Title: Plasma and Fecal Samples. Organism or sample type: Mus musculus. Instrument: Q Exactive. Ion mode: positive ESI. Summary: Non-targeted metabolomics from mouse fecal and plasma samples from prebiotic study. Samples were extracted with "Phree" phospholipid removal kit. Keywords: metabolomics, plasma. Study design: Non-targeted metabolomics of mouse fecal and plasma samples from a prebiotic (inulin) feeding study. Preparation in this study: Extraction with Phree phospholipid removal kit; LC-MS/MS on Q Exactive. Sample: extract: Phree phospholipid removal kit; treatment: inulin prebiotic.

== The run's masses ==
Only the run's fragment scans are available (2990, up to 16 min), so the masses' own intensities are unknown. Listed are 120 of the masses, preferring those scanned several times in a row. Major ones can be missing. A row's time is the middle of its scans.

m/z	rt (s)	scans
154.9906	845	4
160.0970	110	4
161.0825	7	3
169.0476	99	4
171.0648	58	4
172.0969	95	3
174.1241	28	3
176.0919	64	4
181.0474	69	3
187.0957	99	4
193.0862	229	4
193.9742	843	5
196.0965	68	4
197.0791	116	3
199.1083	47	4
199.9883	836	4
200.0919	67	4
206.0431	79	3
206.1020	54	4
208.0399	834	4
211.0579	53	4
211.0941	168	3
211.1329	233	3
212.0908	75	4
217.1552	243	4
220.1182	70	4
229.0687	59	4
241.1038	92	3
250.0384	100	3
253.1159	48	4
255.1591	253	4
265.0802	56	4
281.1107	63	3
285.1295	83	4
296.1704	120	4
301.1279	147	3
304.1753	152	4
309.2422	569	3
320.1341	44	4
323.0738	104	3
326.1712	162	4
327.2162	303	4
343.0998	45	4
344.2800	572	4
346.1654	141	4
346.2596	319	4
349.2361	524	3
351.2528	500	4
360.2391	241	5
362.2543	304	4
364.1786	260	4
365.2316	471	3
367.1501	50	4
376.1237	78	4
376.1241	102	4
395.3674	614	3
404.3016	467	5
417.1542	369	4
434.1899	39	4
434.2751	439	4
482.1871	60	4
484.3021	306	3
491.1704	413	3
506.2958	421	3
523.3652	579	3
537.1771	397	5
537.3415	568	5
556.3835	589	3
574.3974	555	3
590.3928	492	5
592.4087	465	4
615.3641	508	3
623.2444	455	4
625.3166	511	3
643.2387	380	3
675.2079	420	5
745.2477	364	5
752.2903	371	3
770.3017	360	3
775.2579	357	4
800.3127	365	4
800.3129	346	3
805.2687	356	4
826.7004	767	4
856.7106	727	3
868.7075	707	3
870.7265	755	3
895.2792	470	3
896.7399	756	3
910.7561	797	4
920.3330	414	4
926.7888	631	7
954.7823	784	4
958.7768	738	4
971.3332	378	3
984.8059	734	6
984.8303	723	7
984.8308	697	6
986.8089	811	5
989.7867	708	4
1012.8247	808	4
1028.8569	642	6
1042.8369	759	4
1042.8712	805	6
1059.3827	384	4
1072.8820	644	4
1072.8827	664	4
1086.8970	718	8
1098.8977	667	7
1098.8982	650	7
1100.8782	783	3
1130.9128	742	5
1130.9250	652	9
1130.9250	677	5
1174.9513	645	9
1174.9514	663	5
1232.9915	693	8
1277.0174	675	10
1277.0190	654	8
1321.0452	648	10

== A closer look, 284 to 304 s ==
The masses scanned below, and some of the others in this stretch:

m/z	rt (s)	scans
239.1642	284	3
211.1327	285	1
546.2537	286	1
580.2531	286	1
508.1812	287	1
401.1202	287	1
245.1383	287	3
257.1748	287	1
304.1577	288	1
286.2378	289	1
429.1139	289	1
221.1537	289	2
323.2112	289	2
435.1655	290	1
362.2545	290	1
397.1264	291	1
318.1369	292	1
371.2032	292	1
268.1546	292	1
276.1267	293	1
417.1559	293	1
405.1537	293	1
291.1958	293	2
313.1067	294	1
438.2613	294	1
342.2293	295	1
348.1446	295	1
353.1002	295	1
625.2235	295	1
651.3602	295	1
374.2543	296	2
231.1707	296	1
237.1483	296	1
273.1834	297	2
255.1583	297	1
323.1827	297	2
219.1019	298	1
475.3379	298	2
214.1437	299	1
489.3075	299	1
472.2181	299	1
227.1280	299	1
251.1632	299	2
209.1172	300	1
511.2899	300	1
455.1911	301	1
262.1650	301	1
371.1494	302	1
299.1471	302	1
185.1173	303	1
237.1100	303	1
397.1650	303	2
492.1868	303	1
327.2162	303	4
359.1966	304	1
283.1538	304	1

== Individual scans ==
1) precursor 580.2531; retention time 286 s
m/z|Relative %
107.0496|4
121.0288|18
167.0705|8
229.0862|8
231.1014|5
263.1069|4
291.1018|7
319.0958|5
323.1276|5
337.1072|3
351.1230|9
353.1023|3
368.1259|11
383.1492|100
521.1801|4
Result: Tentative formulas, best first: C30H39NNaO9+ 0.12. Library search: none.

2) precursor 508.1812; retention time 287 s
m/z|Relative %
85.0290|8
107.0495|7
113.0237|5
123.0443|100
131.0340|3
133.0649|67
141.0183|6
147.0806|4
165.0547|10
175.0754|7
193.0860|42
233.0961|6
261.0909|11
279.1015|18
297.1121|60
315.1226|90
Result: Tentative formulas, best first: C24H30NO11+ 0.88. The first would be C24H26O11 as [M+NH4]+. Under C24H30NO11+: assigned ions: 315.1226 C18H19O5+, 297.1121 C18H17O4+, 279.1015 C18H15O3+, 261.0909 C18H13O2+, 233.0961 C17H13O+, 193.0860 C11H13O3+, 175.0754 C11H11O2+, 165.0547 C9H9O3+, 147.0806 C10H11O+, 141.0183 C6H5O4+, 133.0649 C9H9O+, 123.0443 C7H7O2+, 113.0237 C5H5O3+, 107.0495 C7H7O+, 85.0290 C4H5O2+. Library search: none.

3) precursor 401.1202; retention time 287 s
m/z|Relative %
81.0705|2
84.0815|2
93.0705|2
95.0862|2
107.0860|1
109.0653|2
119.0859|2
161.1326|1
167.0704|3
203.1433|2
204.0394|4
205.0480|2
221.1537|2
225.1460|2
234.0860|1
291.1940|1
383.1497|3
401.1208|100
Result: By mass alone: 161.1326 C12H17+, 119.0859 C9H11+, 109.0653 C7H9O+, 107.0860 C8H11+, 95.0862 C7H11+, 93.0705 C7H9+, 84.0815 C5H10N+, 81.0705 C6H9+. Commonly read as 84.0815 (lysine or pipecolate immonium), though other structures fit. No confident formula. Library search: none.

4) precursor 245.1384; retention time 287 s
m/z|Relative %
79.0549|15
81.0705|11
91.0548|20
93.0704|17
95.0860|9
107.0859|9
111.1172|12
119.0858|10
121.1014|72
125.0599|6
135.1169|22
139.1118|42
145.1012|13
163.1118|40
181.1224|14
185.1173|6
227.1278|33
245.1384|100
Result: Ion C12H21O5+, likely [M+H]+ of C12H20O5; structure open.
Peak formulas, by exact mass:
- m/z 79.0549 C6H7+
- m/z 81.0705 C6H9+
- m/z 91.0548 C7H7+
- m/z 93.0704 C7H9+
- m/z 95.0860 C7H11+
- m/z 107.0859 C8H11+
- m/z 111.1172 C8H15+
- m/z 119.0858 C9H11+
- m/z 121.1014 C9H13+
- m/z 125.0599 C7H9O2+
- m/z 135.1169 C10H15+
- m/z 139.1118 C9H15O+
- m/z 145.1012 C11H13+
- m/z 163.1118 C11H15O+
- m/z 181.1224 C11H17O2+
- m/z 185.1173 C10H17O3+
- m/z 227.1278 C12H19O4+
- m/z 245.1384 precursor
Chance of each structure for C12H20O5 [M+H]+:
- 0.05 Pandangolide 1a, CC1CCCCCC(O)C(=O)C(O)CC(=O)O1
- 0.05 6-[5-(carboxymethyl)oxolan-2-yl]hexanoic acid, O=C(O)CCCCCC1CCC(CC(=O)O)O1
- 0.03 O=C(O)CCCCCCCC1OC(=O)CC1O
- 0.87 none of these

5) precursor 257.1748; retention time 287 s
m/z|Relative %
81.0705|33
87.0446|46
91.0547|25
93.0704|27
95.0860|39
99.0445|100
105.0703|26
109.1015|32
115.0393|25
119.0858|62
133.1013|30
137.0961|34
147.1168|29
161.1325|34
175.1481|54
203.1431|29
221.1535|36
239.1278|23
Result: The ion is C14H25O4+.
Peak formulas, by exact mass:
- m/z 81.0705 C6H9+
- m/z 87.0446 C4H7O2+
- m/z 91.0547 C7H7+
- m/z 93.0704 C7H9+
- m/z 95.0860 C7H11+
- m/z 99.0445 C5H7O2+
- m/z 105.0703 C8H9+
- m/z 109.1015 C8H13+
- m/z 115.0393 C5H7O3+
- m/z 119.0858 C9H11+
- m/z 133.1013 C10H13+
- m/z 137.0961 C9H13O+
- m/z 147.1168 C11H15+
- m/z 161.1325 C12H17+
- m/z 175.1481 C13H19+
- m/z 203.1431 C14H19O+
- m/z 221.1535 C14H21O2+

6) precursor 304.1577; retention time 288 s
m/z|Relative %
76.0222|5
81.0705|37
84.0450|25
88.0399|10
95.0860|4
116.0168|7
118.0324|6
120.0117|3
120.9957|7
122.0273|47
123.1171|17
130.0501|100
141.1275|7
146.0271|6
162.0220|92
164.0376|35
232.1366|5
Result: Tentative formulas, best first: C14H26NO4S+ 0.88. The first would be C14H25NO4S as [M+H]+. Under C14H26NO4S+: fragments: 232.1366 C11H22NO2S+, 164.0376 C5H10NO3S+, 162.0220 C5H8NO3S+, 146.0271 C5H8NO2S+, 141.1275 C9H17O+, 130.0501 C5H8NO3+, 123.1171 C9H15+, 122.0273 C3H8NO2S+, 120.9957 C3H5O3S+, 118.0324 C4H8NOS+, 116.0168 C4H6NOS+, 88.0399 C3H6NO2+, 84.0450 C4H6NO+, 81.0705 C6H9+, 76.0222 C2H6NS+. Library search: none. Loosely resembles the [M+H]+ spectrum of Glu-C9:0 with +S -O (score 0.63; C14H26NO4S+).

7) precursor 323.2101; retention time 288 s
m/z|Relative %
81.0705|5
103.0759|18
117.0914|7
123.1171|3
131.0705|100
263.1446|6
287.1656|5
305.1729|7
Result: By mass alone: 131.0705 C6H11O3+, 117.0914 C6H13O2+, 103.0759 C5H11O2+, 81.0705 C6H9+. No confident formula. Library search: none.

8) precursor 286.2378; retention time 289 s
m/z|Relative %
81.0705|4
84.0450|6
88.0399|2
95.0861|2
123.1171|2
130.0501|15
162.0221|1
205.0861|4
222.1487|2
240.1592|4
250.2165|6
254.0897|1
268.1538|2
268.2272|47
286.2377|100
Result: Ion C16H32NO3+, likely [M+H]+ of C16H31NO3; structure open.
Peak formulas, by exact mass:
- m/z 81.0705 C6H9+
- m/z 84.0450 C4H6NO+
- m/z 95.0861 C7H11+
- m/z 123.1171 C9H15+
- m/z 130.0501 C5H8NO3+
- m/z 250.2165 C16H28NO+
- m/z 268.2272 C16H30NO2+
- m/z 286.2377 precursor
Chance of each structure for C16H31NO3 [M+H]+:
- 0.11 CC1NC(CCCCCCCCCC(=O)O)CCC1O (in silico)
- 0.89 none of these

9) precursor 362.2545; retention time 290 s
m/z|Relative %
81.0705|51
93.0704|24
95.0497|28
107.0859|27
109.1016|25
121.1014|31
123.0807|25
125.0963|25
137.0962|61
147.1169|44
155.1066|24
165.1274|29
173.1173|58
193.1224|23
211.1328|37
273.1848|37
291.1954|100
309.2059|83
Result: The ion is C18H36NO6+.
Peak formulas, by exact mass:
- m/z 81.0705 C6H9+
- m/z 93.0704 C7H9+
- m/z 95.0497 C6H7O+
- m/z 107.0859 C8H11+
- m/z 109.1016 C8H13+
- m/z 121.1014 C9H13+
- m/z 123.0807 C8H11O+
- m/z 125.0963 C8H13O+
- m/z 137.0962 C9H13O+
- m/z 147.1169 C11H15+
- m/z 155.1066 C9H15O2+
- m/z 165.1274 C11H17O+
- m/z 173.1173 C9H17O3+
- m/z 193.1224 C12H17O2+
- m/z 273.1848 C18H25O2+
- m/z 291.1954 C18H27O3+
- m/z 309.2059 C18H29O4+

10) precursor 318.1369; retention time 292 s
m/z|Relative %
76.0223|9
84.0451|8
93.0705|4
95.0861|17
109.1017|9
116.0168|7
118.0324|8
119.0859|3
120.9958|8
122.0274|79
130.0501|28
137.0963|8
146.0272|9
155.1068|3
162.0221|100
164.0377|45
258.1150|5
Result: Best ion formula, uncertain: C14H24NO5S+.
Peak formulas, by exact mass:
- m/z 76.0223 C2H6NS+
- m/z 84.0451 C4H6NO+
- m/z 95.0861 C7H11+
- m/z 109.1017 C8H13+
- m/z 116.0168 C4H6NOS+
- m/z 118.0324 C4H8NOS+
- m/z 120.9958 C3H5O3S+
- m/z 122.0274 C3H8NO2S+
- m/z 130.0501 C5H8NO3+
- m/z 137.0963 C9H13O+
- m/z 146.0272 C5H8NO2S+
- m/z 162.0221 C5H8NO3S+
- m/z 164.0377 C5H10NO3S+

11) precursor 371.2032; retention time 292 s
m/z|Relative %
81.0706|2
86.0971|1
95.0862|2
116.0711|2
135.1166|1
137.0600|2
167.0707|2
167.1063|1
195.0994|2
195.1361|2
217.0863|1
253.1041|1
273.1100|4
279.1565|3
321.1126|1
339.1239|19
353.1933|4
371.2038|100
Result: Precursor loses H2O to 353.1933. By mass alone: 135.1166 C10H15+, 116.0711 C5H10NO2+, 95.0862 C7H11+, 86.0971 C5H12N+, 81.0706 C6H9+. No confident formula. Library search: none.

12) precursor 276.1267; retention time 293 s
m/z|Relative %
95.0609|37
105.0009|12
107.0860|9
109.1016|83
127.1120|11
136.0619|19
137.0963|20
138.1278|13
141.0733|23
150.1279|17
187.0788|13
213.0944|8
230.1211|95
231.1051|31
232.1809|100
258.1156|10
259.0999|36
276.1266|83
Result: Ion C12H22NO4S+, likely [M+H]+ of C12H21NO4S; structure open. Class: Carboxylic acids and derivatives.
Peak formulas, by exact mass:
- m/z 105.0009 C3H5O2S+
- m/z 107.0860 C8H11+
- m/z 109.1016 C8H13+
- m/z 127.1120 C8H15O+
- m/z 137.0963 C9H13O+
- m/z 138.1278 C9H16N+
- m/z 141.0733 C8H13S+
- m/z 150.1279 C10H16N+
- m/z 187.0788 C9H15O2S+
- m/z 213.0944 C11H17O2S+
- m/z 230.1211 C11H20NO2S+
- m/z 231.1051 C11H19O3S+
- m/z 258.1156 C12H20NO3S+
- m/z 259.0999 C12H19O4S+
- m/z 276.1266 precursor

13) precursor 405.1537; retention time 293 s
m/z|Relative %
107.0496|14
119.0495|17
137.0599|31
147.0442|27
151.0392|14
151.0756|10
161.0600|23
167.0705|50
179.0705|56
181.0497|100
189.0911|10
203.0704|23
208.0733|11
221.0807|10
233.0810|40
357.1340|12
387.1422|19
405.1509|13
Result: Ion C21H25O8+, likely [M+H]+ of C21H24O8; structure open.
Peak formulas, by exact mass:
- m/z 107.0496 C7H7O+
- m/z 119.0495 C8H7O+
- m/z 137.0599 C8H9O2+
- m/z 147.0442 C9H7O2+
- m/z 151.0392 C8H7O3+
- m/z 151.0756 C9H11O2+
- m/z 161.0600 C10H9O2+
- m/z 167.0705 C9H11O3+
- m/z 179.0705 C10H11O3+
- m/z 181.0497 C9H9O4+
- m/z 189.0911 C12H13O2+
- m/z 203.0704 C12H11O3+
- m/z 208.0733 C11H12O4+•
- m/z 221.0807 C12H13O4+
- m/z 233.0810 C13H13O4+
- m/z 357.1340 C20H21O6+
- m/z 405.1509 precursor
Chance of each structure for C21H24O8 [M+H]+:
- 0.10 COc1cc(C=CCO)ccc1OC(CO)C(=O)c1cc(OC)c(O)c(OC)c1 (in silico)
- 0.07 Nitidanin, COc1cc(C2Oc3cc(C=CCO)cc(OC)c3OC2CO)cc(OC)c1O
- 0.05 COc1cc(O)cc(C2OCC3(O)C(c4cc(OC)c(O)c(OC)c4)OCC23)c1
- 0.78 none of these

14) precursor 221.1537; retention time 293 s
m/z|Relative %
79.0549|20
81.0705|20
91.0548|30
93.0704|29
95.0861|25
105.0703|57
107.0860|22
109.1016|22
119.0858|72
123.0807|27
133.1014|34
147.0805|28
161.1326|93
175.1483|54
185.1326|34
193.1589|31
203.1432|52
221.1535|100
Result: The ion is C14H21O2+.
Peak formulas, by exact mass:
- m/z 79.0549 C6H7+
- m/z 81.0705 C6H9+
- m/z 91.0548 C7H7+
- m/z 93.0704 C7H9+
- m/z 95.0861 C7H11+
- m/z 105.0703 C8H9+
- m/z 107.0860 C8H11+
- m/z 109.1016 C8H13+
- m/z 119.0858 C9H11+
- m/z 123.0807 C8H11O+
- m/z 133.1014 C10H13+
- m/z 147.0805 C10H11O+
- m/z 161.1326 C12H17+
- m/z 175.1483 C13H19+
- m/z 185.1326 C14H17+
- m/z 193.1589 C13H21O+
- m/z 203.1432 C14H19O+
- m/z 221.1535 precursor

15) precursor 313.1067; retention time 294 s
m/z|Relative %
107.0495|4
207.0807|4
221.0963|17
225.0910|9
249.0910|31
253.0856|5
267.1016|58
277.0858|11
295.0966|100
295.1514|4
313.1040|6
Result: The ion is C18H17O5+.
Peak formulas, by exact mass:
- m/z 107.0495 C7H7O+
- m/z 221.0963 C16H13O+
- m/z 225.0910 C15H13O2+
- m/z 249.0910 C17H13O2+
- m/z 253.0856 C16H13O3+
- m/z 267.1016 C17H15O3+
- m/z 277.0858 C18H13O3+
- m/z 295.0966 C18H15O4+

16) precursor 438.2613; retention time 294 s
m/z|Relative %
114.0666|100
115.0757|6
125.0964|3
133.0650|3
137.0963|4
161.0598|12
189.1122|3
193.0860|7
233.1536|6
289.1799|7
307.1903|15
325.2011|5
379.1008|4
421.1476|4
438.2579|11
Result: By mass alone: 115.0757 C6H11O2+, 114.0666 C4H8N3O+. No confident formula. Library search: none.

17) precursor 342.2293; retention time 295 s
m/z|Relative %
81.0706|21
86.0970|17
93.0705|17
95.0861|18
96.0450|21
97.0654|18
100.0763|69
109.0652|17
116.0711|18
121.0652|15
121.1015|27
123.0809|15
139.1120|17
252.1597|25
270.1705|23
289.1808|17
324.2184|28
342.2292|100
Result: Precursor loses H2O to 324.2184. By mass alone: 139.1120 C9H15O+, 123.0809 C8H11O+, 121.1015 C9H13+, 121.0652 C8H9O+, 116.0711 C5H10NO2+, 109.0652 C7H9O+, 100.0763 C5H10NO+, 97.0654 C6H9O+, 96.0450 C5H6NO+, 95.0861 C7H11+, 93.0705 C7H9+, 86.0970 C5H12N+, 81.0706 C6H9+. Commonly read as 86.0970 (leucine or isoleucine immonium), though other structures fit. No confident formula. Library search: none.

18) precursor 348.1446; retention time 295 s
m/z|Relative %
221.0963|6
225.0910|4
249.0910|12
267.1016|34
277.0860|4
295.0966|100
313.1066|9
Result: The ion is C18H22NO6+.
Peak formulas, by exact mass:
- m/z 221.0963 C16H13O+
- m/z 249.0910 C17H13O2+
- m/z 267.1016 C17H15O3+
- m/z 295.0966 C18H15O4+
- m/z 313.1066 C18H17O5+

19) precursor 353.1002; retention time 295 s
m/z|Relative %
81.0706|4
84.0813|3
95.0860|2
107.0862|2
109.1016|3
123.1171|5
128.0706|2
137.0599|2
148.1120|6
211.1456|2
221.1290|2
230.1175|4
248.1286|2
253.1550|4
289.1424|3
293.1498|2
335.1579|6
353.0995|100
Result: By mass alone: 148.1120 C10H14N+, 128.0706 C6H10NO2+, 123.1171 C9H15+, 109.1016 C8H13+, 107.0862 C8H11+, 95.0860 C7H11+, 84.0813 C5H10N+, 81.0706 C6H9+. Commonly read as 84.0813 (lysine or pipecolate immonium), though other structures fit. No confident formula. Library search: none.

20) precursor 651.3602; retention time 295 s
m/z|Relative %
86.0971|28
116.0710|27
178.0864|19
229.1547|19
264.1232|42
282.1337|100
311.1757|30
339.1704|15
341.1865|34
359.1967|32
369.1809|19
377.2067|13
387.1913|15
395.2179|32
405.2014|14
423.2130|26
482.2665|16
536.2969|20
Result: Ion C32H51N4O10+, likely [M+H]+ of C32H50N4O10; structure open. This scan alone may not settle the call.
Peak formulas, by exact mass:
- m/z 86.0971 C5H12N+
- m/z 116.0710 C5H10NO2+
- m/z 178.0864 C10H12NO2+
- m/z 229.1547 C11H21N2O3+
- m/z 264.1232 C14H18NO4+
- m/z 282.1337 C14H20NO5+
- m/z 311.1757 C19H23N2O2+
- m/z 339.1704 C20H23N2O3+
- m/z 341.1865 C20H25N2O3+
- m/z 359.1967 C20H27N2O4+
- m/z 369.1809 C21H25N2O4+
- m/z 377.2067 C20H29N2O5+
- m/z 387.1913 C21H27N2O5+
- m/z 395.2179 C20H31N2O6+
- m/z 405.2014 C21H29N2O6+
- m/z 423.2130 C21H31N2O7+
- m/z 482.2665 C29H38O6+•
- m/z 536.2969 C27H42N3O8+

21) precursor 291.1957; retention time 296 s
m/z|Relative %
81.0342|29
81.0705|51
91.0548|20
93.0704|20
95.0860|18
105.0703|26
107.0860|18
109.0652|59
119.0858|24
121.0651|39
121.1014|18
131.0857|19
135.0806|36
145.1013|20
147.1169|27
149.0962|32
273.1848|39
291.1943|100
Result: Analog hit: 8-[3-oxo-2-[(E)-pent-2-enyl]cyclopenten-1-yl]octanoic acid | CCC=CCC1=C(CCCCCCCC(=O)O)CCC1=O | [M+H]+ | delta -2.0157 | -H2. (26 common, 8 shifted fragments) Formula C18H26O3, [M+H]+. Suggests two fewer hydrogens (one more ring or double bond). The link is tentative.
Peak formulas, by exact mass:
- m/z 81.0705 C6H9+
- m/z 91.0548 C7H7+
- m/z 93.0704 C7H9+
- m/z 95.0860 C7H11+
- m/z 105.0703 C8H9+
- m/z 107.0860 C8H11+
- m/z 109.0652 C7H9O+
- m/z 119.0858 C9H11+
- m/z 121.0651 C8H9O+
- m/z 121.1014 C9H13+
- m/z 131.0857 C10H11+
- m/z 135.0806 C9H11O+
- m/z 145.1013 C11H13+
- m/z 147.1169 C11H15+
- m/z 149.0962 C10H13O+
- m/z 273.1848 C18H25O2+
- m/z 291.1943 precursor

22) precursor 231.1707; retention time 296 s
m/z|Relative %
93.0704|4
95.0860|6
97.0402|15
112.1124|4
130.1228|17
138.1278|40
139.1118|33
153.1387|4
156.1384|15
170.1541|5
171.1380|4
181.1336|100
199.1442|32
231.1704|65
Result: The ion is C11H23N2O3+. This ion alone may not settle the call.
Peak formulas, by exact mass:
- m/z 95.0860 C7H11+
- m/z 97.0402 C4H5N2O+
- m/z 130.1228 C7H16NO+
- m/z 138.1278 C9H16N+
- m/z 139.1118 C9H15O+
- m/z 153.1387 C9H17N2+
- m/z 156.1384 C9H18NO+
- m/z 170.1541 C10H20NO+
- m/z 171.1380 C10H19O2+
- m/z 181.1336 C10H17N2O+
- m/z 199.1442 C10H19N2O2+
- m/z 231.1704 precursor

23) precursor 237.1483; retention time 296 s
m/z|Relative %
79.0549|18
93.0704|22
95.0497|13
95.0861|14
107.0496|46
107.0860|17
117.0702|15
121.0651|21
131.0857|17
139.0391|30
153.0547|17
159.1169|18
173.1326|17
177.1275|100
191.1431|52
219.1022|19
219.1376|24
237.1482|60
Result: The ion is C14H21O3+.
Peak formulas, by exact mass:
- m/z 79.0549 C6H7+
- m/z 93.0704 C7H9+
- m/z 95.0497 C6H7O+
- m/z 95.0861 C7H11+
- m/z 107.0496 C7H7O+
- m/z 107.0860 C8H11+
- m/z 117.0702 C9H9+
- m/z 121.0651 C8H9O+
- m/z 131.0857 C10H11+
- m/z 139.0391 C7H7O3+
- m/z 153.0547 C8H9O3+
- m/z 159.1169 C12H15+
- m/z 173.1326 C13H17+
- m/z 177.1275 C12H17O+
- m/z 191.1431 C13H19O+
- m/z 219.1376 C14H19O2+
- m/z 237.1482 precursor

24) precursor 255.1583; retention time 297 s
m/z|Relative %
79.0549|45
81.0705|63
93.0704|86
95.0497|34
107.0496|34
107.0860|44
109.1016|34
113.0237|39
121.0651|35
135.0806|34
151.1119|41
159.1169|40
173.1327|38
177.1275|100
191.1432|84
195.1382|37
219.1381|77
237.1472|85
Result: The ion is C14H23O4+.
Peak formulas, by exact mass:
- m/z 79.0549 C6H7+
- m/z 81.0705 C6H9+
- m/z 93.0704 C7H9+
- m/z 95.0497 C6H7O+
- m/z 107.0496 C7H7O+
- m/z 107.0860 C8H11+
- m/z 109.1016 C8H13+
- m/z 113.0237 C5H5O3+
- m/z 121.0651 C8H9O+
- m/z 135.0806 C9H11O+
- m/z 151.1119 C10H15O+
- m/z 159.1169 C12H15+
- m/z 173.1327 C13H17+
- m/z 177.1275 C12H17O+
- m/z 191.1432 C13H19O+
- m/z 195.1382 C12H19O2+
- m/z 219.1381 C14H19O2+

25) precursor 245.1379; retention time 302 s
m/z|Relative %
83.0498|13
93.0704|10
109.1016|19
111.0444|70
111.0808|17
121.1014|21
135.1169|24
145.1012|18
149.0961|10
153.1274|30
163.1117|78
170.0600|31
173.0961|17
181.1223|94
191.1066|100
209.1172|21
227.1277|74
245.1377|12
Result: Ion C12H21O5+, likely [M+H]+ of C12H20O5; structure open.
Peak formulas, by exact mass:
- m/z 83.0498 C5H7O+
- m/z 93.0704 C7H9+
- m/z 109.1016 C8H13+
- m/z 111.0444 C6H7O2+
- m/z 111.0808 C7H11O+
- m/z 121.1014 C9H13+
- m/z 135.1169 C10H15+
- m/z 145.1012 C11H13+
- m/z 149.0961 C10H13O+
- m/z 153.1274 C10H17O+
- m/z 163.1117 C11H15O+
- m/z 173.0961 C12H13O+
- m/z 181.1223 C11H17O2+
- m/z 191.1066 C12H15O2+
- m/z 209.1172 C12H17O3+
- m/z 227.1277 C12H19O4+
- m/z 245.1377 precursor
Chance of each structure for C12H20O5 [M+H]+:
- 0.18 4-Oxododecanedioic acid, O=C(O)CCCCCCCC(=O)CCC(=O)O
- 0.82 none of these

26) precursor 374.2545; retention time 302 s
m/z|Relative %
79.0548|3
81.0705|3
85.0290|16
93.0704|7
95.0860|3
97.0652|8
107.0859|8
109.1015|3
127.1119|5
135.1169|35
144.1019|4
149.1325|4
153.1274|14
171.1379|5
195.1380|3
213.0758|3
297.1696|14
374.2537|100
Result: Lipid: CAR 12:1;O2 (C19H35NO6, [M+H]+). Only the carbons, unsaturation and extra oxygens of the chain are known.
Peak formulas, by exact mass:
- m/z 79.0548 C6H7+
- m/z 81.0705 C6H9+
- m/z 85.0290 C4H5O2+
- m/z 93.0704 C7H9+
- m/z 95.0860 C7H11+
- m/z 97.0652 C6H9O+
- m/z 107.0859 C8H11+
- m/z 109.1015 C8H13+
- m/z 127.1119 C8H15O+
- m/z 135.1169 C10H15+
- m/z 144.1019 C7H14NO2+
- m/z 149.1325 C11H17+
- m/z 153.1274 C10H17O+
- m/z 171.1379 C10H19O2+
- m/z 195.1380 C12H19O2+
- m/z 297.1696 C16H25O5+
- m/z 374.2537 precursor

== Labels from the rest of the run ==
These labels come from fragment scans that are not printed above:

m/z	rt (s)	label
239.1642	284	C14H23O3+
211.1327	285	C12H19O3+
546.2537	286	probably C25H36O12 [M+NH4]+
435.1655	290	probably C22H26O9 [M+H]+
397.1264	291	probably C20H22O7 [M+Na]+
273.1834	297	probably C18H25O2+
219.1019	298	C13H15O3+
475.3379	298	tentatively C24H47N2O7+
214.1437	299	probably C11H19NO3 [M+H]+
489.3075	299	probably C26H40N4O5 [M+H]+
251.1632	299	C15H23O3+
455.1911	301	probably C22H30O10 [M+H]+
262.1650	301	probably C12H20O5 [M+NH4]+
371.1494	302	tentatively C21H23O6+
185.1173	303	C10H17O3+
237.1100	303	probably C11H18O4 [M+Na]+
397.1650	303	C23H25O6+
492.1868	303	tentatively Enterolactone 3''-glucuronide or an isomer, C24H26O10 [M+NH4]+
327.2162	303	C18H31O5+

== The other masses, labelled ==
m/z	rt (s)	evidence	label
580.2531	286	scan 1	unassigned
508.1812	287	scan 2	unassigned
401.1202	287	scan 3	unassigned
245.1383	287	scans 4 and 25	probably C12H20O5 [M+H]+
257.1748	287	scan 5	C14H25O4+
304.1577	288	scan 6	unassigned
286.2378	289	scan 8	probably C16H31NO3 [M+H]+
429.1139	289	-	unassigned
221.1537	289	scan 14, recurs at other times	C14H21O2+ (perhaps background, or a peak's tail)
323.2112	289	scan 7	unassigned
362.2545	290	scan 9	C18H36NO6+
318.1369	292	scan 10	tentatively C14H24NO5S+
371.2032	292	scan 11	unassigned
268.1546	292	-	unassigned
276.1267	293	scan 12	probably C12H21NO4S [M+H]+
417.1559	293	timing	probably [M+H-H2O]+ of the molecule that gives 435.1655 (C22H26O9)
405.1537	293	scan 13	probably C21H24O8 [M+H]+
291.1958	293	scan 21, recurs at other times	probably C18H26O3 [M+H]+ (perhaps background, or a peak's tail)
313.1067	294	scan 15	C18H17O5+
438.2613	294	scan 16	unassigned
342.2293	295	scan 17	unassigned
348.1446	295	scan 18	C18H22NO6+
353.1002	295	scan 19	unassigned
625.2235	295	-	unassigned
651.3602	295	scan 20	probably C32H50N4O10 [M+H]+
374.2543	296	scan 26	CAR 12:1;O2, C19H35NO6 [M+H]+
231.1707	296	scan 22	probably C11H23N2O3+
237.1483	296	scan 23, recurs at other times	C14H21O3+ (perhaps background, or a peak's tail)
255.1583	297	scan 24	C14H23O4+
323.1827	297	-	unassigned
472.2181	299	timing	probably [M+NH4]+ of the molecule that gives 455.1911 (C22H30O10)
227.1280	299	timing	probably [M+H-H2O]+ of the molecule that gives 262.1650 (C12H20O5)
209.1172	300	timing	probably [M+H-2H2O]+ of the molecule that gives 262.1650 (C12H20O5)
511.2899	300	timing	probably [M+Na]+ of the molecule that gives 489.3075 (C26H40N4O5)
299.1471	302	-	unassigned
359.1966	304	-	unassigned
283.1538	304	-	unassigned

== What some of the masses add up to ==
- At 290 s, 2 masses probably come from one molecule, C22H26O9: 435.1655 [M+H]+ and 417.1559 [M+H-H2O]+.
- At 299 s, 2 masses probably come from one molecule, C26H40N4O5: 489.3075 [M+H]+ and 511.2899 [M+Na]+.
- At 301 s, 2 masses probably come from one molecule, C22H30O10: 455.1911 [M+H]+ and 472.2181 [M+NH4]+.
- At 301 s, 3 masses probably come from one molecule, C12H20O5: 262.1650 [M+NH4]+, 227.1280 [M+H-H2O]+ and 209.1172 [M+H-2H2O]+.